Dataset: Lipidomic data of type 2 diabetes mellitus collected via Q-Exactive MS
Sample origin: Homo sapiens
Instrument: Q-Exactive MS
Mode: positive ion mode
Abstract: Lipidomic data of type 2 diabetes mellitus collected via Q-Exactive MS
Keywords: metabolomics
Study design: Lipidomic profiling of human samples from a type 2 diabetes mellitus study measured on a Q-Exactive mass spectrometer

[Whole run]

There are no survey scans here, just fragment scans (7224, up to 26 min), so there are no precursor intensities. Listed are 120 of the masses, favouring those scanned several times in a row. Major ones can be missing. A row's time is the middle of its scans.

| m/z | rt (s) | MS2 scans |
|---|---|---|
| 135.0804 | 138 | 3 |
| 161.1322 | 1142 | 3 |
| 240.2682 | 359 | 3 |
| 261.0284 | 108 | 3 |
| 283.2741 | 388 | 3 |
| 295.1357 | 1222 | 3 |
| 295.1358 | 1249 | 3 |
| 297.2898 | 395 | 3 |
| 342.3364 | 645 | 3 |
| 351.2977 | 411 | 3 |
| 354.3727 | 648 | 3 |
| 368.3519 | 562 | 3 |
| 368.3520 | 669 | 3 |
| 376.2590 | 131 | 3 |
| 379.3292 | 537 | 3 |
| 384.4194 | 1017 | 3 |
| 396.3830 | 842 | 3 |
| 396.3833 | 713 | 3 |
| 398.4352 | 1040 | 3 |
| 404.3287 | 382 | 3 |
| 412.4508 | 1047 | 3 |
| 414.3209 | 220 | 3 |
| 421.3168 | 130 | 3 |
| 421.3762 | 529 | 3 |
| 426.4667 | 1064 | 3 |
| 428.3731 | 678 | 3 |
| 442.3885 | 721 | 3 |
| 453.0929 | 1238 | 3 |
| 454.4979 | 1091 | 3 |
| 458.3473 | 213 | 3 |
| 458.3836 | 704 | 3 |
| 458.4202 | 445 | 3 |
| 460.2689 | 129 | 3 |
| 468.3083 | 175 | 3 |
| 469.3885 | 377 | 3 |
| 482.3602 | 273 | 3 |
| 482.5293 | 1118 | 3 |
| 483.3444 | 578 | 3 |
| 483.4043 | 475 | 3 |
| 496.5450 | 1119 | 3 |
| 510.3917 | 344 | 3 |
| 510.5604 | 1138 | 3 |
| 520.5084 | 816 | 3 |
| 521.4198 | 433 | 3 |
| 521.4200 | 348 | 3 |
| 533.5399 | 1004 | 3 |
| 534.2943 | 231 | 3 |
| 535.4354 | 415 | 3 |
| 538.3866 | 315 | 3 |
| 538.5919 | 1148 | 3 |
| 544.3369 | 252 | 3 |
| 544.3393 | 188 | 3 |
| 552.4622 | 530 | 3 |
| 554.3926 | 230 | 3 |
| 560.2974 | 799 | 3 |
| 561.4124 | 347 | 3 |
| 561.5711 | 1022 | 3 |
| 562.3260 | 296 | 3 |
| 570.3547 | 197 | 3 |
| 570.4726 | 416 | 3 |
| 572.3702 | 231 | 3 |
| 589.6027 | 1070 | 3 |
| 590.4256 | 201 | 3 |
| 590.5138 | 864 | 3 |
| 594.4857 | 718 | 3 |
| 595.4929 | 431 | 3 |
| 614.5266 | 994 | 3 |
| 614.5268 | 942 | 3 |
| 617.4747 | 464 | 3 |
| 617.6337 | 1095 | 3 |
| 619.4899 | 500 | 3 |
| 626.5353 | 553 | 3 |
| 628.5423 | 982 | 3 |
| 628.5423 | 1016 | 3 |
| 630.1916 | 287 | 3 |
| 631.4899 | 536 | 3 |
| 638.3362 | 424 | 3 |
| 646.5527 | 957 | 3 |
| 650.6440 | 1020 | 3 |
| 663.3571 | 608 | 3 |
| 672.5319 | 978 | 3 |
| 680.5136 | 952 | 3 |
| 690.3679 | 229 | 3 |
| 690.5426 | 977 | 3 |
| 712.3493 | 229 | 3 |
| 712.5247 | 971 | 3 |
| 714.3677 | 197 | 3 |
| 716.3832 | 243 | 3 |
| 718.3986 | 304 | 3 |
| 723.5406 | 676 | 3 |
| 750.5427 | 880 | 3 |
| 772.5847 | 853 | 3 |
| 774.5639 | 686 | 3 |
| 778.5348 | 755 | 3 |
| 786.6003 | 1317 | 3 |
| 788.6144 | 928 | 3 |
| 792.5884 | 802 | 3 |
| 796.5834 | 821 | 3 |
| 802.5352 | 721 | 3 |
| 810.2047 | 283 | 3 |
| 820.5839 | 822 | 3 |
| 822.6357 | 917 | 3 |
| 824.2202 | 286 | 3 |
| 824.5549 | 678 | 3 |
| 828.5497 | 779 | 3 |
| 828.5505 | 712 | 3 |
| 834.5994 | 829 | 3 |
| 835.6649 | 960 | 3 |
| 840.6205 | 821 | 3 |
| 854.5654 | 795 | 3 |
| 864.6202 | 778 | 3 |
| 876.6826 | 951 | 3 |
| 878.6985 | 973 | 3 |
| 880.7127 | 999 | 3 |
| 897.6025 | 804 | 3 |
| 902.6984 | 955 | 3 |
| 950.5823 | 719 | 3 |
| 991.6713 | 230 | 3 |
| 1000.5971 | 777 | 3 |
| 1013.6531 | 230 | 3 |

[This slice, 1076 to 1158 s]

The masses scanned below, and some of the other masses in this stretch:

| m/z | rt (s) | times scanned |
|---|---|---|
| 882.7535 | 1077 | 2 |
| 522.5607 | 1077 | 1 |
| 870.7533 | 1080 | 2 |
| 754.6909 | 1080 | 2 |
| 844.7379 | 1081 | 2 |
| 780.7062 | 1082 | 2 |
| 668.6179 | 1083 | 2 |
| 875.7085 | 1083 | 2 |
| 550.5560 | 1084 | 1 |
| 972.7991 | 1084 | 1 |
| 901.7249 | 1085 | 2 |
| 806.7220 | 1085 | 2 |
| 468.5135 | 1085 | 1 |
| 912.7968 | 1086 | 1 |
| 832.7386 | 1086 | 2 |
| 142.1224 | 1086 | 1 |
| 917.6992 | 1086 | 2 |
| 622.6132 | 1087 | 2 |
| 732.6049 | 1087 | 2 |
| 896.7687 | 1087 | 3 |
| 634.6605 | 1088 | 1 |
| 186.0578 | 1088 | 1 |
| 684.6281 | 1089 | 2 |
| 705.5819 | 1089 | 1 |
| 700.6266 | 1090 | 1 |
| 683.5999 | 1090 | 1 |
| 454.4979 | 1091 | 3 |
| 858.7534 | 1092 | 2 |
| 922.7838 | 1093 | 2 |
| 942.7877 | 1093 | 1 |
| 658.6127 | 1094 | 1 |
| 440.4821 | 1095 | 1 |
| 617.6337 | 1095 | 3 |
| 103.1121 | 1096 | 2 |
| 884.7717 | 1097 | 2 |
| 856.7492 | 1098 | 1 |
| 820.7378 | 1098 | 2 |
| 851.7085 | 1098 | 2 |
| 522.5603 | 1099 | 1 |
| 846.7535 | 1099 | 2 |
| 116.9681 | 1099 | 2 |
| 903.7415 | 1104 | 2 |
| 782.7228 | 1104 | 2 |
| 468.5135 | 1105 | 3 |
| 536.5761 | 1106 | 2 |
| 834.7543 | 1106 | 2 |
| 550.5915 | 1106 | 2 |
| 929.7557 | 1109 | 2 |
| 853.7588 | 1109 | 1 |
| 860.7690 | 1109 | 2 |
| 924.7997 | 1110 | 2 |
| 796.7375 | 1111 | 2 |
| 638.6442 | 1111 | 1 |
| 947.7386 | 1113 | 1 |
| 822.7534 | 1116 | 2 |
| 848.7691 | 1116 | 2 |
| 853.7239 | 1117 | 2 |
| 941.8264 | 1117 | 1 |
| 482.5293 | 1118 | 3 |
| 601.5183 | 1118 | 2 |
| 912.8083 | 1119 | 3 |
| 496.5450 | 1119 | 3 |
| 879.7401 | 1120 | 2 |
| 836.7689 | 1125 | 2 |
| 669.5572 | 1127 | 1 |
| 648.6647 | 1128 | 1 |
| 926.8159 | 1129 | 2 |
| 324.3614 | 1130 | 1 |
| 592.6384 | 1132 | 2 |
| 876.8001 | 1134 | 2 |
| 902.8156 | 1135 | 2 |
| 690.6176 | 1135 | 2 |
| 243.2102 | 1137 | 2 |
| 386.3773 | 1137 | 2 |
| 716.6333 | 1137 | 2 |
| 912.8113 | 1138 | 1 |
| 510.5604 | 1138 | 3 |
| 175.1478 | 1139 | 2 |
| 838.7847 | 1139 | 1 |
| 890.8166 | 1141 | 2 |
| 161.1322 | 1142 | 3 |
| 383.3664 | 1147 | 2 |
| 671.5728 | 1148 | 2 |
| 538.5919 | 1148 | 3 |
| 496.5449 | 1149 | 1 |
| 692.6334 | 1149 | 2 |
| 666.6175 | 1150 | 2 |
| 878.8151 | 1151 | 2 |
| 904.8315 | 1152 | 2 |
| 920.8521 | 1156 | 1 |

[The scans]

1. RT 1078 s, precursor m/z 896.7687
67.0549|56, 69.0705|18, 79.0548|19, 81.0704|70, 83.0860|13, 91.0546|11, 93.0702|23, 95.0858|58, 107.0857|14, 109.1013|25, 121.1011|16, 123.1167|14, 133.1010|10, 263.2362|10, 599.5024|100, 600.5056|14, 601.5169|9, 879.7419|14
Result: [M+NH4]+ of TG 54:6, C57H98O6 (rule-based lipid annotation).
Fragment ions:
133.1010 C10H13+
123.1167 C9H15+
121.1011 C9H13+
109.1013 C8H13+
107.0857 C8H11+
95.0858 C7H11+
93.0702 C7H9+
91.0546 C7H7+
83.0860 C6H11+
81.0704 C6H9+
79.0548 C6H7+
69.0705 C5H9+
67.0549 C5H7+

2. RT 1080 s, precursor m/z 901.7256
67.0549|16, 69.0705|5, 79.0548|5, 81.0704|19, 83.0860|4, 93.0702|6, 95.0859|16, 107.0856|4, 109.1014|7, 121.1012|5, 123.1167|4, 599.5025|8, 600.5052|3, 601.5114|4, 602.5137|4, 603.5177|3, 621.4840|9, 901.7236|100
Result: Appears at about the same time as scan 1, and the two masses fit one molecule, C57H98O6, as [M+NH4]+ there and [M+Na]+ here. That would make the ion C57H98NaO6+.
Fragment ions:
901.7236 precursor
599.5025 C37H68NaO4+
123.1167 C9H15+
121.1012 C9H13+
109.1014 C8H13+
107.0856 C8H11+
95.0859 C7H11+
93.0702 C7H9+
83.0860 C6H11+
81.0704 C6H9+
79.0548 C6H7+
69.0705 C5H9+
67.0549 C5H7+

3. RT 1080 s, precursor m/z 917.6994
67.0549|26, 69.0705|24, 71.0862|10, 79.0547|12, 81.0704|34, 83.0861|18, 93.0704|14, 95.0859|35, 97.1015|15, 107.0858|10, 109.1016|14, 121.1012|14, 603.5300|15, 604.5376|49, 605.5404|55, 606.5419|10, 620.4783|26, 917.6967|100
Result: Elutes with scan 1, and the two masses fit one molecule, C57H98O6, as [M+NH4]+ there and [M+K]+ here. The ion is then C57H98KO6+.
Fragment ions:
917.6967 precursor
604.5376 C41H73K+•
121.1012 C9H13+
109.1016 C8H13+
107.0858 C8H11+
97.1015 C7H13+
95.0859 C7H11+
93.0704 C7H9+
83.0861 C6H11+
81.0704 C6H9+
79.0547 C6H7+
71.0862 C5H11+
69.0705 C5H9+
67.0549 C5H7+

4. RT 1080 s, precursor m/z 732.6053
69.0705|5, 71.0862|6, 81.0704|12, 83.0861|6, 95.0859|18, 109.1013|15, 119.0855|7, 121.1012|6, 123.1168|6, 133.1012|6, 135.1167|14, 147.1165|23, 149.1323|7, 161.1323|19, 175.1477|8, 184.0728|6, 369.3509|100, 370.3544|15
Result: Low-mass fragments fit 135.1167 C10H15+, 133.1012 C10H13+, 123.1168 C9H15+, 121.1012 C9H13+, 119.0855 C9H11+, 109.1013 C8H13+, 95.0859 C7H11+, 83.0861 C6H11+, 81.0704 C6H9+, 71.0862 C5H11+, 69.0705 C5H9+.

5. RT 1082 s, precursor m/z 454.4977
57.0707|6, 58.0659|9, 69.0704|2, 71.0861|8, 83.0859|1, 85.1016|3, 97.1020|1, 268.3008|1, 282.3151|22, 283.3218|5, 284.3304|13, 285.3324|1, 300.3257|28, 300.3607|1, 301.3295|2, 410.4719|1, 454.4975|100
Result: Ion formula C30H64NO+; adduct and structure open.

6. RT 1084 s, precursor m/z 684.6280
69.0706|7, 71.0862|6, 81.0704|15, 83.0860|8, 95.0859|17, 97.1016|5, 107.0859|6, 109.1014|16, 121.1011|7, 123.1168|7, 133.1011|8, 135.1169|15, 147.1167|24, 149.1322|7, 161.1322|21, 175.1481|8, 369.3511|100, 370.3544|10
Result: Ion formula C45H82NO3+; adduct and structure open.

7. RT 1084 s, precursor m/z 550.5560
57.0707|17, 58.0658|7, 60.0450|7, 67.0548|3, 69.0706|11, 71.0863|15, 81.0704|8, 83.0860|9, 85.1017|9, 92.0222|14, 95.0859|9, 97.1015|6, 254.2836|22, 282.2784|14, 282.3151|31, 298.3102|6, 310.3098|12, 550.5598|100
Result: Ion formula C36H72NO2+; adduct and structure open. (p = 0.95).
Fragment ions:
550.5598 precursor
298.3102 C19H40NO+
97.1015 C7H13+
95.0859 C7H11+
85.1017 C6H13+
83.0860 C6H11+
81.0704 C6H9+
71.0863 C5H11+
69.0706 C5H9+
67.0548 C5H7+
60.0450 C2H6NO+
58.0658 C3H8N+
57.0707 C4H9+

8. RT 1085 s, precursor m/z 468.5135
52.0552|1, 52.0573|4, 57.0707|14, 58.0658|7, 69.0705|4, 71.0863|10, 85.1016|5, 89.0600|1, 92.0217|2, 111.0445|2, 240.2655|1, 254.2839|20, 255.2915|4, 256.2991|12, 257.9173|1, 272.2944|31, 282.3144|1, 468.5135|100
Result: Ion formula C31H66NO+; adduct and structure open. (p = 0.99). Likely class: Organonitrogen compounds.
Fragment ions:
468.5135 precursor
254.2839 C17H36N+
85.1016 C6H13+
71.0863 C5H11+
69.0705 C5H9+
58.0658 C3H8N+
57.0707 C4H9+

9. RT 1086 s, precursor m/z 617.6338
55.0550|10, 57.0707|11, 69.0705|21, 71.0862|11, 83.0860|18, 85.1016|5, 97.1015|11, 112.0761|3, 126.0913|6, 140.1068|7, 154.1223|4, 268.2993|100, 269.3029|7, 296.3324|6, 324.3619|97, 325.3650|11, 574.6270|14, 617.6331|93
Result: Best ion formula, uncertain: C41H81N2O+.

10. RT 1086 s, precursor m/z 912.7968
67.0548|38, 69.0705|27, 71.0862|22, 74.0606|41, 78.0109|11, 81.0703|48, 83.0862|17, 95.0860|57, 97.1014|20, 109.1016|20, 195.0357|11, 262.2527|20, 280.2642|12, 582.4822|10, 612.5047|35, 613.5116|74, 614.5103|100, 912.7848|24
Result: Ion formula C58H106NO6+; adduct and structure open. (p = 0.98). Likely class: Glycerolipids.
Fragment ions:
280.2642 C18H34NO+
262.2527 C18H32N+
109.1016 C8H13+
97.1014 C7H13+
95.0860 C7H11+
83.0862 C6H11+
81.0703 C6H9+
71.0862 C5H11+
69.0705 C5H9+
67.0548 C5H7+

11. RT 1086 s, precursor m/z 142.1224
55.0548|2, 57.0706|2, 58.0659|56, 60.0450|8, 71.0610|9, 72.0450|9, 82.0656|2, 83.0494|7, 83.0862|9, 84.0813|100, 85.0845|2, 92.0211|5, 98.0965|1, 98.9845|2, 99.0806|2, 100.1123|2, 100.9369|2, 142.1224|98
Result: Likely formula C8H15NO ([M+H]+, ion C8H16NO+). (p = 0.72).
Fragment ions:
142.1224 precursor
84.0813 C5H10N+ (loss of C3H6O)
83.0862 C6H11+ (loss of C2H5NO)
83.0494 C5H7O+ (loss of C3H9N)
72.0450 C3H6NO+ (loss of C5H10)
60.0450 C2H6NO+ (loss of C6H10)
58.0659 C3H8N+ (loss of C5H8O)

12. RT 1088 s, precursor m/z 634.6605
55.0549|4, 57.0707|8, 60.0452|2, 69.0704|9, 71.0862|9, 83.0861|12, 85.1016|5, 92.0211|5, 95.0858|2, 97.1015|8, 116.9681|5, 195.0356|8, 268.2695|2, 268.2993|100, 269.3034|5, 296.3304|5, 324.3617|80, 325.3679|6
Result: Low-mass fragments fit 97.1015 C7H13+, 83.0861 C6H11+, 69.0704 C5H9+.

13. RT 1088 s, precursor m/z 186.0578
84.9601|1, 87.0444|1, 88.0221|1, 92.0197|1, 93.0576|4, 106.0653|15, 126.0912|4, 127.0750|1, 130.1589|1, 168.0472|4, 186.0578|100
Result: Best ion formula, uncertain: C8H12NO2S+. The call may need more than this one scan. (p = 0.81).
Fragment ions:
186.0578 precursor
168.0472 C8H10NOS+ (loss of H2O)
127.0750 C7H11O2+ (loss of CHNS)
126.0912 C7H12NO+ (loss of COS)
106.0653 C7H8N+ (loss of CH4O2S)
93.0576 C6H7N+•
88.0221 C3H6NS+ (loss of C5H6O2)
87.0444 C4H7O2+ (loss of C4H5NS)

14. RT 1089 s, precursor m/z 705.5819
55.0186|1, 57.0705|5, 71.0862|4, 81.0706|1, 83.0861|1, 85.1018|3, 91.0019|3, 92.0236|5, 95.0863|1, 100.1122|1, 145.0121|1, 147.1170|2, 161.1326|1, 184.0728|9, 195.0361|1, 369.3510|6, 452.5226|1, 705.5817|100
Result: Low-mass fragments fit 161.1326 C12H17+, 147.1170 C11H15+, 100.1122 C6H14N+, 95.0863 C7H11+, 85.1018 C6H13+, 83.0861 C6H11+, 81.0706 C6H9+, 71.0862 C5H11+.

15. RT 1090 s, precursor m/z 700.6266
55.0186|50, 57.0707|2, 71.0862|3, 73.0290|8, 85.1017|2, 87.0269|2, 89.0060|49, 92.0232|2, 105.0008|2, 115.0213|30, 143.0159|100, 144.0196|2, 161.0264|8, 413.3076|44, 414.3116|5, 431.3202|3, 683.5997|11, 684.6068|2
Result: Best ion formula, uncertain: C42H86NO4S+. (p = 0.58).
Structure candidates for C42H82O4S [M+NH4]+, most likely first:
CC(C)CCCCCCCCCCCCCCCOC(=O)CCSCCC(=O)OCCCCCCCCCCCCCCCC(C)C, p=20%
octadecyl 3-(3-octadecoxy-3-oxopropyl)sulfanylpropanoate, CCCCCCCCCCCCCCCCCCOC(=O)CCSCCC(=O)OCCCCCCCCCCCCCCCCCC, p=11%
CCCCCCCCC(CCCCCCCC)COC(=O)CCSCCC(=O)OCC(CCCCCCCC)CCCCCCCC, p=7%
none of these, p=62%
Fragment ions:
143.0159 C6H7O2S+
115.0213 C5H7OS+
89.0060 C3H5OS+
73.0290 C3H5O2+
55.0186 C3H3O+

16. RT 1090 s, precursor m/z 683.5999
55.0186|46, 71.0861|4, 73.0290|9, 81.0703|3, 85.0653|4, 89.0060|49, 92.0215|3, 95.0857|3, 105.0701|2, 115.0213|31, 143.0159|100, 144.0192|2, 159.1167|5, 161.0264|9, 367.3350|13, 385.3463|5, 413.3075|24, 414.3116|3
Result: Low-mass fragments fit 159.1167 C12H15+, 73.0290 C3H5O2+.

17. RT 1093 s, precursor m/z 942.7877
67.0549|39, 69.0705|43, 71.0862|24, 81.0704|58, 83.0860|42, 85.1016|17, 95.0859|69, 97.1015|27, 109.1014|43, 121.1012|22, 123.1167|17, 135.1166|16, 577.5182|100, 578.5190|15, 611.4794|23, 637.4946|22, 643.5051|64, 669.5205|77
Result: Low-mass fragments fit 123.1167 C9H15+, 121.1012 C9H13+, 109.1014 C8H13+, 97.1015 C7H13+, 95.0859 C7H11+, 85.1016 C6H13+, 83.0860 C6H11+, 81.0704 C6H9+, 71.0862 C5H11+, 69.0705 C5H9+, 67.0549 C5H7+.

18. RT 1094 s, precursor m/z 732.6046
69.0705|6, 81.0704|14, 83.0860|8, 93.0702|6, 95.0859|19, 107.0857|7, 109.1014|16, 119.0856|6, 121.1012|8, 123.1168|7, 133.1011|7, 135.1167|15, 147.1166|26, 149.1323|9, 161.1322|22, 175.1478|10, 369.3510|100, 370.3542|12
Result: Low-mass fragments fit 135.1167 C10H15+, 133.1011 C10H13+, 123.1168 C9H15+, 121.1012 C9H13+, 119.0856 C9H11+, 109.1014 C8H13+, 107.0857 C8H11+, 95.0859 C7H11+, 93.0702 C7H9+, 83.0860 C6H11+, 81.0704 C6H9+, 69.0705 C5H9+.

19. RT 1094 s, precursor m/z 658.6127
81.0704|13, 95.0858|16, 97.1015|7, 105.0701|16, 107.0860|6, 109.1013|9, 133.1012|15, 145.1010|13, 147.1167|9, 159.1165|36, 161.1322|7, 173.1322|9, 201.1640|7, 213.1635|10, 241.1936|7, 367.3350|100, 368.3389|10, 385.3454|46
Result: Ion formula C43H80NO3+; adduct and structure open.

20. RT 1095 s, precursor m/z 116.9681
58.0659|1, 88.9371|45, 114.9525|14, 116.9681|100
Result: Likely inorganic or metal-containing ion. (p = 0.80)

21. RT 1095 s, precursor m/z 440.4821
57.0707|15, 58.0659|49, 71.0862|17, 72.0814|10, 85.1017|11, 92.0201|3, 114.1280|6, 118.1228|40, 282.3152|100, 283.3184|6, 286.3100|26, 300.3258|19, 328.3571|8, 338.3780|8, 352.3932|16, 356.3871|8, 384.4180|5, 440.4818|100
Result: Ion formula C29H62NO+; adduct and structure open.

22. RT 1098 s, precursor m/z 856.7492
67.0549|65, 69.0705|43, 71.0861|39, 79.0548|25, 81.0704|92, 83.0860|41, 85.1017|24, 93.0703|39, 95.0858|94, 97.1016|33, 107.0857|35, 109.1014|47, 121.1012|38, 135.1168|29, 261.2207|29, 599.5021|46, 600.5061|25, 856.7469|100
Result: Low-mass fragments fit 135.1168 C10H15+, 121.1012 C9H13+, 109.1014 C8H13+, 107.0857 C8H11+, 97.1016 C7H13+, 95.0858 C7H11+, 93.0703 C7H9+, 85.1017 C6H13+, 83.0860 C6H11+, 81.0704 C6H9+, 79.0548 C6H7+, 71.0861 C5H11+, 69.0705 C5H9+.

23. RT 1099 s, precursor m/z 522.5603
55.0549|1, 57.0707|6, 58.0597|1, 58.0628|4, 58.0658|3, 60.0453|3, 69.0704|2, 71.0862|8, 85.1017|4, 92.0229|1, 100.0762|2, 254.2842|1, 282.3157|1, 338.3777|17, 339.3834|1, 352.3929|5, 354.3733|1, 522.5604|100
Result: Low-mass fragments fit 100.0762 C5H10NO+, 85.1017 C6H13+, 71.0862 C5H11+, 69.0704 C5H9+, 58.0658 C3H8N+.

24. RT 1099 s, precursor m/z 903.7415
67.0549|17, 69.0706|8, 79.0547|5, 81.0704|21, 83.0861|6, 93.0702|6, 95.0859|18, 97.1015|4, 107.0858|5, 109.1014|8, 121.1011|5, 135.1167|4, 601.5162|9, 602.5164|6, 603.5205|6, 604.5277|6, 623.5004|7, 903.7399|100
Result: Likely formula C57H100O6 ([M+Na]+, ion C57H100NaO6+). (p = 0.89). Likely class: Glycerolipids.
Fragment ions:
903.7399 precursor
623.5004 C39H68NaO4+
601.5162 C37H70NaO4+
135.1167 C10H15+
121.1011 C9H13+
109.1014 C8H13+
107.0858 C8H11+
97.1015 C7H13+
95.0859 C7H11+
93.0702 C7H9+
83.0861 C6H11+
81.0704 C6H9+
79.0547 C6H7+
69.0706 C5H9+
67.0549 C5H7+

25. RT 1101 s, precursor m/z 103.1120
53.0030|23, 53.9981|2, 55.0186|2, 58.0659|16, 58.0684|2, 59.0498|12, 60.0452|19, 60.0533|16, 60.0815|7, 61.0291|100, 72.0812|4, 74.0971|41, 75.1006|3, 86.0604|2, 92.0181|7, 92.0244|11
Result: Low-mass fragments fit 74.0971 C4H12N+.

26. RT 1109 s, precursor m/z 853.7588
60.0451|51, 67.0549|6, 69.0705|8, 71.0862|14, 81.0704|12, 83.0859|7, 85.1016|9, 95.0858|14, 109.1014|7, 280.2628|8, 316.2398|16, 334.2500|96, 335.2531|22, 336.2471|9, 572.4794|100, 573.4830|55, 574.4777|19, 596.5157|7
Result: Low-mass fragments fit 109.1014 C8H13+, 95.0858 C7H11+, 85.1016 C6H13+, 83.0859 C6H11+, 81.0704 C6H9+, 71.0862 C5H11+, 69.0705 C5H9+, 67.0549 C5H7+.

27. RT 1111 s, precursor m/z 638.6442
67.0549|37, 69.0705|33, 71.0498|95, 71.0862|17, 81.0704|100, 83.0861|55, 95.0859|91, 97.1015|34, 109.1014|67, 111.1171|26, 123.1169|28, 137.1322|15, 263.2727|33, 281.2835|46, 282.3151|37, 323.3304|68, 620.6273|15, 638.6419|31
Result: Ranked ion formulas (unconfirmed): C41H84NO3+ 0.74. If right, neutral C41H83NO3, [M+H]+. Assuming C41H84NO3+: peaks explained: 137.1322 C10H17+, 123.1169 C9H15+, 111.1171 C8H15+, 109.1014 C8H13+, 97.1015 C7H13+, 95.0859 C7H11+, 83.0861 C6H11+, 81.0704 C6H9+, 71.0862 C5H11+, 71.0498 C4H7O+, 69.0705 C5H9+, 67.0549 C5H7+.

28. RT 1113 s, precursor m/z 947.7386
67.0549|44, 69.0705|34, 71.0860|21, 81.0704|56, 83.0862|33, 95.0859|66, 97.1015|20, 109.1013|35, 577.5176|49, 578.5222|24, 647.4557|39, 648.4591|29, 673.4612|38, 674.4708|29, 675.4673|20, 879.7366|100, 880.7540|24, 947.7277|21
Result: Low-mass fragments fit 109.1013 C8H13+, 97.1015 C7H13+, 95.0859 C7H11+, 83.0862 C6H11+, 81.0704 C6H9+, 71.0860 C5H11+, 69.0705 C5H9+, 67.0549 C5H7+.

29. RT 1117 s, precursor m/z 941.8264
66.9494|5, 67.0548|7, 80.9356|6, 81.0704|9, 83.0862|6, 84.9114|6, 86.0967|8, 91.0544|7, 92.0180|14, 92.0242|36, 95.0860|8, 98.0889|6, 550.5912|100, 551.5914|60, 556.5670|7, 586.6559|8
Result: Ion formula C59H109N2O6+; adduct and structure open. This ion alone may not settle the call.

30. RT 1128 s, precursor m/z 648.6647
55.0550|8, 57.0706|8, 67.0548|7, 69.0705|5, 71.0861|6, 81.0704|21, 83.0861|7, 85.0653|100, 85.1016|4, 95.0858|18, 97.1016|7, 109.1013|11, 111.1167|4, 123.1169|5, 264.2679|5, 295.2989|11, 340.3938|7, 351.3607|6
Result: Ranked ion formulas (unconfirmed): C43H86NO2+ 0.81. Assuming C43H86NO2+: peaks explained: 340.3938 C23H50N+, 123.1169 C9H15+, 109.1013 C8H13+, 97.1016 C7H13+, 95.0858 C7H11+, 85.0653 C5H9O+, 83.0861 C6H11+, 81.0704 C6H9+, 71.0861 C5H11+, 69.0705 C5H9+, 67.0548 C5H7+, 57.0706 C4H9+, 55.0550 C4H7+.

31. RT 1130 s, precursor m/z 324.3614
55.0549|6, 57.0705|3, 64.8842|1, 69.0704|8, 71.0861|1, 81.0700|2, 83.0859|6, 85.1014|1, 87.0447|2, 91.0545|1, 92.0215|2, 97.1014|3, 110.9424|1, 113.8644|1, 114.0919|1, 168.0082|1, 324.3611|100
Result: Low-mass fragments fit 114.0919 C6H12NO+, 97.1014 C7H13+, 91.0545 C7H7+, 87.0447 C4H7O2+, 85.1014 C6H13+, 83.0859 C6H11+, 81.0700 C6H9+, 71.0861 C5H11+, 69.0704 C5H9+, 57.0705 C4H9+. Commonly read as 91.0545 (benzyl or tropylium), though other structures fit.

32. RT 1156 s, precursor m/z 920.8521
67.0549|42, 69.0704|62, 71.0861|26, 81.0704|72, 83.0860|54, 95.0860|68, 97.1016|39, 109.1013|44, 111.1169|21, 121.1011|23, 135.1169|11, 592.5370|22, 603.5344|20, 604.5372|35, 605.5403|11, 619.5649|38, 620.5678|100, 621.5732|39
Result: Best ion formula, uncertain: C58H112NO6+. The selected precursor is its M+2 isotope peak. (p = 0.68)

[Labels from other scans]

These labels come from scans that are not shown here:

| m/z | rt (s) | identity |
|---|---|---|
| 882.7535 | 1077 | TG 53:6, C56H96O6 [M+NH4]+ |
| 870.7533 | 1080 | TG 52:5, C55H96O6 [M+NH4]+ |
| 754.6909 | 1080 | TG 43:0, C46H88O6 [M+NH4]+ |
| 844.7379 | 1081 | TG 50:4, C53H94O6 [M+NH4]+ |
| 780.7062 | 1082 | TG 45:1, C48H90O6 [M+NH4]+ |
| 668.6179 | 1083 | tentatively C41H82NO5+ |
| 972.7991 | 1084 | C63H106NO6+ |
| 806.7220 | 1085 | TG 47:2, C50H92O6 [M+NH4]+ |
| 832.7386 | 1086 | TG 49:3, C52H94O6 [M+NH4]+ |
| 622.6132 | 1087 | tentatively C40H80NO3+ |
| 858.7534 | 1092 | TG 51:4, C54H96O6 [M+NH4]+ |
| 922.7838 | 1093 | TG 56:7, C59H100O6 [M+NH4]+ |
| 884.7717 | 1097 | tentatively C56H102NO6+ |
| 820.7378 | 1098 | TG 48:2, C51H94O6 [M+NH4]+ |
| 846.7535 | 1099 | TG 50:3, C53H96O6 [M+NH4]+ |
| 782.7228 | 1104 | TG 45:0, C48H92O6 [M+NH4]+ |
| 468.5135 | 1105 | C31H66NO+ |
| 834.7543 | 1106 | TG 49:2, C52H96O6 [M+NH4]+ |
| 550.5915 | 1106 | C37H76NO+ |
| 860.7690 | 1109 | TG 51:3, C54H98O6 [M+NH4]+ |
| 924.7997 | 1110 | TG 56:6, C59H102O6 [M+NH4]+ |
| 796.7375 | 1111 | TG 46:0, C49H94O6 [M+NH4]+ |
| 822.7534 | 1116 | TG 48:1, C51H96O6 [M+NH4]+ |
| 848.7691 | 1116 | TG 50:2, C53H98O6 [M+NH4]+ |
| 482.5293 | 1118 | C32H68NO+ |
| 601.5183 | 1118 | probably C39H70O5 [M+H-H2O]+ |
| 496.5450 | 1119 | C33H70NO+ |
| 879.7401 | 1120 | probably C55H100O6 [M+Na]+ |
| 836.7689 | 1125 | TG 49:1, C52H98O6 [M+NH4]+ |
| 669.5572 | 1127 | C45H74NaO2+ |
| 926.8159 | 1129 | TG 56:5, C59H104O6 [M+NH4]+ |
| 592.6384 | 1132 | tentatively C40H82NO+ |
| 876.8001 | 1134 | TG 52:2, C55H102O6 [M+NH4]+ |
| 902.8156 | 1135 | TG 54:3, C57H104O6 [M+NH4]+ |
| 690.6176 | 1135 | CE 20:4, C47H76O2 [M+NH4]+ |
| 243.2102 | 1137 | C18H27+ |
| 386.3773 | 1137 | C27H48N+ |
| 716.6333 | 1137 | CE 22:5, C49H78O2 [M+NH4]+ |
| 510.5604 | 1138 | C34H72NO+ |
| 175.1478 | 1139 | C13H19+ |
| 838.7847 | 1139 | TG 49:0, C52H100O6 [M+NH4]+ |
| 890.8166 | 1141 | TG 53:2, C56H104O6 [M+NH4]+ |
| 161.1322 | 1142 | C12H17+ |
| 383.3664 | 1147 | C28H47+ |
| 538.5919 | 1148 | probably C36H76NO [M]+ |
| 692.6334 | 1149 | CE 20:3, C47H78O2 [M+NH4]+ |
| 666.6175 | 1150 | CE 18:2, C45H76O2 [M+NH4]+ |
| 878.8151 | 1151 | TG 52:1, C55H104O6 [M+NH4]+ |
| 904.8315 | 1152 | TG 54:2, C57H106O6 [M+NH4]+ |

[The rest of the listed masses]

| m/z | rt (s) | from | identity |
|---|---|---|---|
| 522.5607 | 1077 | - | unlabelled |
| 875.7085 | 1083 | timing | probably [M+Na]+ of the molecule that gives 870.7533 (TG 52:5) |
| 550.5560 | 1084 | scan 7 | C36H72NO2+ |
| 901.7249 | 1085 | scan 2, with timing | probably [M+Na]+ of the molecule that gives 896.7687 (TG 54:6) |
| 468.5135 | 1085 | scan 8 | C31H66NO+ |
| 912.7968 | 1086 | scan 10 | C58H106NO6+ |
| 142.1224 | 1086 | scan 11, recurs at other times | probably C8H15NO [M+H]+ (perhaps background, or a peak's tail) |
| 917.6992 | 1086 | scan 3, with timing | probably [M+K]+ of the molecule that gives 896.7687 (TG 54:6) |
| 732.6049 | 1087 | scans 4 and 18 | unlabelled |
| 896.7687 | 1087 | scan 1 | TG 54:6, C57H98O6 [M+NH4]+ |
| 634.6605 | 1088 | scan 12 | unlabelled |
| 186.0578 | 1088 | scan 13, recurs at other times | tentatively C8H12NO2S+ (perhaps background, or a peak's tail) |
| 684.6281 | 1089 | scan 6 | probably C45H82NO3+ |
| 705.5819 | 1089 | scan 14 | unlabelled |
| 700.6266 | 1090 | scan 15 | tentatively C42H86NO4S+ |
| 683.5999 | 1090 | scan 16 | unlabelled |
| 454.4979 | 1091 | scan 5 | probably C30H64NO+ |
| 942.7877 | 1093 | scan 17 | unlabelled |
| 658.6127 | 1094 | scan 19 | probably C43H80NO3+ |
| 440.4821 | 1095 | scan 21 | probably C29H62NO+ |
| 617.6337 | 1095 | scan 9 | tentatively C41H81N2O+ |
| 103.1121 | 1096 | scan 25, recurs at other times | unlabelled (perhaps background, or a peak's tail) |
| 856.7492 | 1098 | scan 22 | unlabelled |
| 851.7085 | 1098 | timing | probably [M+Na]+ of the molecule that gives 846.7535 (TG 50:3) |
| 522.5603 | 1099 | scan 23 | unlabelled |
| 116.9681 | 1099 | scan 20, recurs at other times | probably an inorganic or metal-containing ion (perhaps background, or a peak's tail) |
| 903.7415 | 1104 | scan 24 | probably C57H100O6 [M+Na]+ |
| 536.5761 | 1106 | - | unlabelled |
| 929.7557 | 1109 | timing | probably [M+Na]+ of the molecule that gives 924.7997 (TG 56:6) |
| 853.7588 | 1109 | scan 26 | unlabelled |
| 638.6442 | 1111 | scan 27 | unlabelled |
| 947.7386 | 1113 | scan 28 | unlabelled |
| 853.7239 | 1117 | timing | probably [M+Na]+ of the molecule that gives 848.7691 (TG 50:2) |
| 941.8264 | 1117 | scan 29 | probably C59H109N2O6+ |
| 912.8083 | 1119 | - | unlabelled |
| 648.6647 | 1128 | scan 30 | unlabelled |
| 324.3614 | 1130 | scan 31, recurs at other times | unlabelled (perhaps background, or a peak's tail) |
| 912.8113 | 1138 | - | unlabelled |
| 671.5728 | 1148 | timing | probably [M+Na]+ of the molecule that gives 666.6175 (CE 18:2) |
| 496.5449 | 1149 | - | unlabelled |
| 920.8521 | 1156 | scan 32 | perhaps an isotope peak of C58H112NO6+ |

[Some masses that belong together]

- At 1080 s, 2 masses probably come from one molecule, TG 52:5 (C55H96O6): 870.7533 [M+NH4]+ and 875.7085 [M+Na]+.
- At 1087 s, 3 masses probably come from one molecule, TG 54:6 (C57H98O6): 896.7687 [M+NH4]+, 901.7249 [M+Na]+ and 917.6992 [M+K]+.
- At 1099 s, 2 masses probably come from one molecule, TG 50:3 (C53H96O6): 846.7535 [M+NH4]+ and 851.7085 [M+Na]+.
- At 1110 s, 2 masses probably come from one molecule, TG 56:6 (C59H102O6): 924.7997 [M+NH4]+ and 929.7557 [M+Na]+.
- At 1116 s, 2 masses probably come from one molecule, TG 50:2 (C53H98O6): 848.7691 [M+NH4]+ and 853.7239 [M+Na]+.
- At 1150 s, 2 masses probably come from one molecule, CE 18:2 (C45H76O2): 666.6175 [M+NH4]+ and 671.5728 [M+Na]+.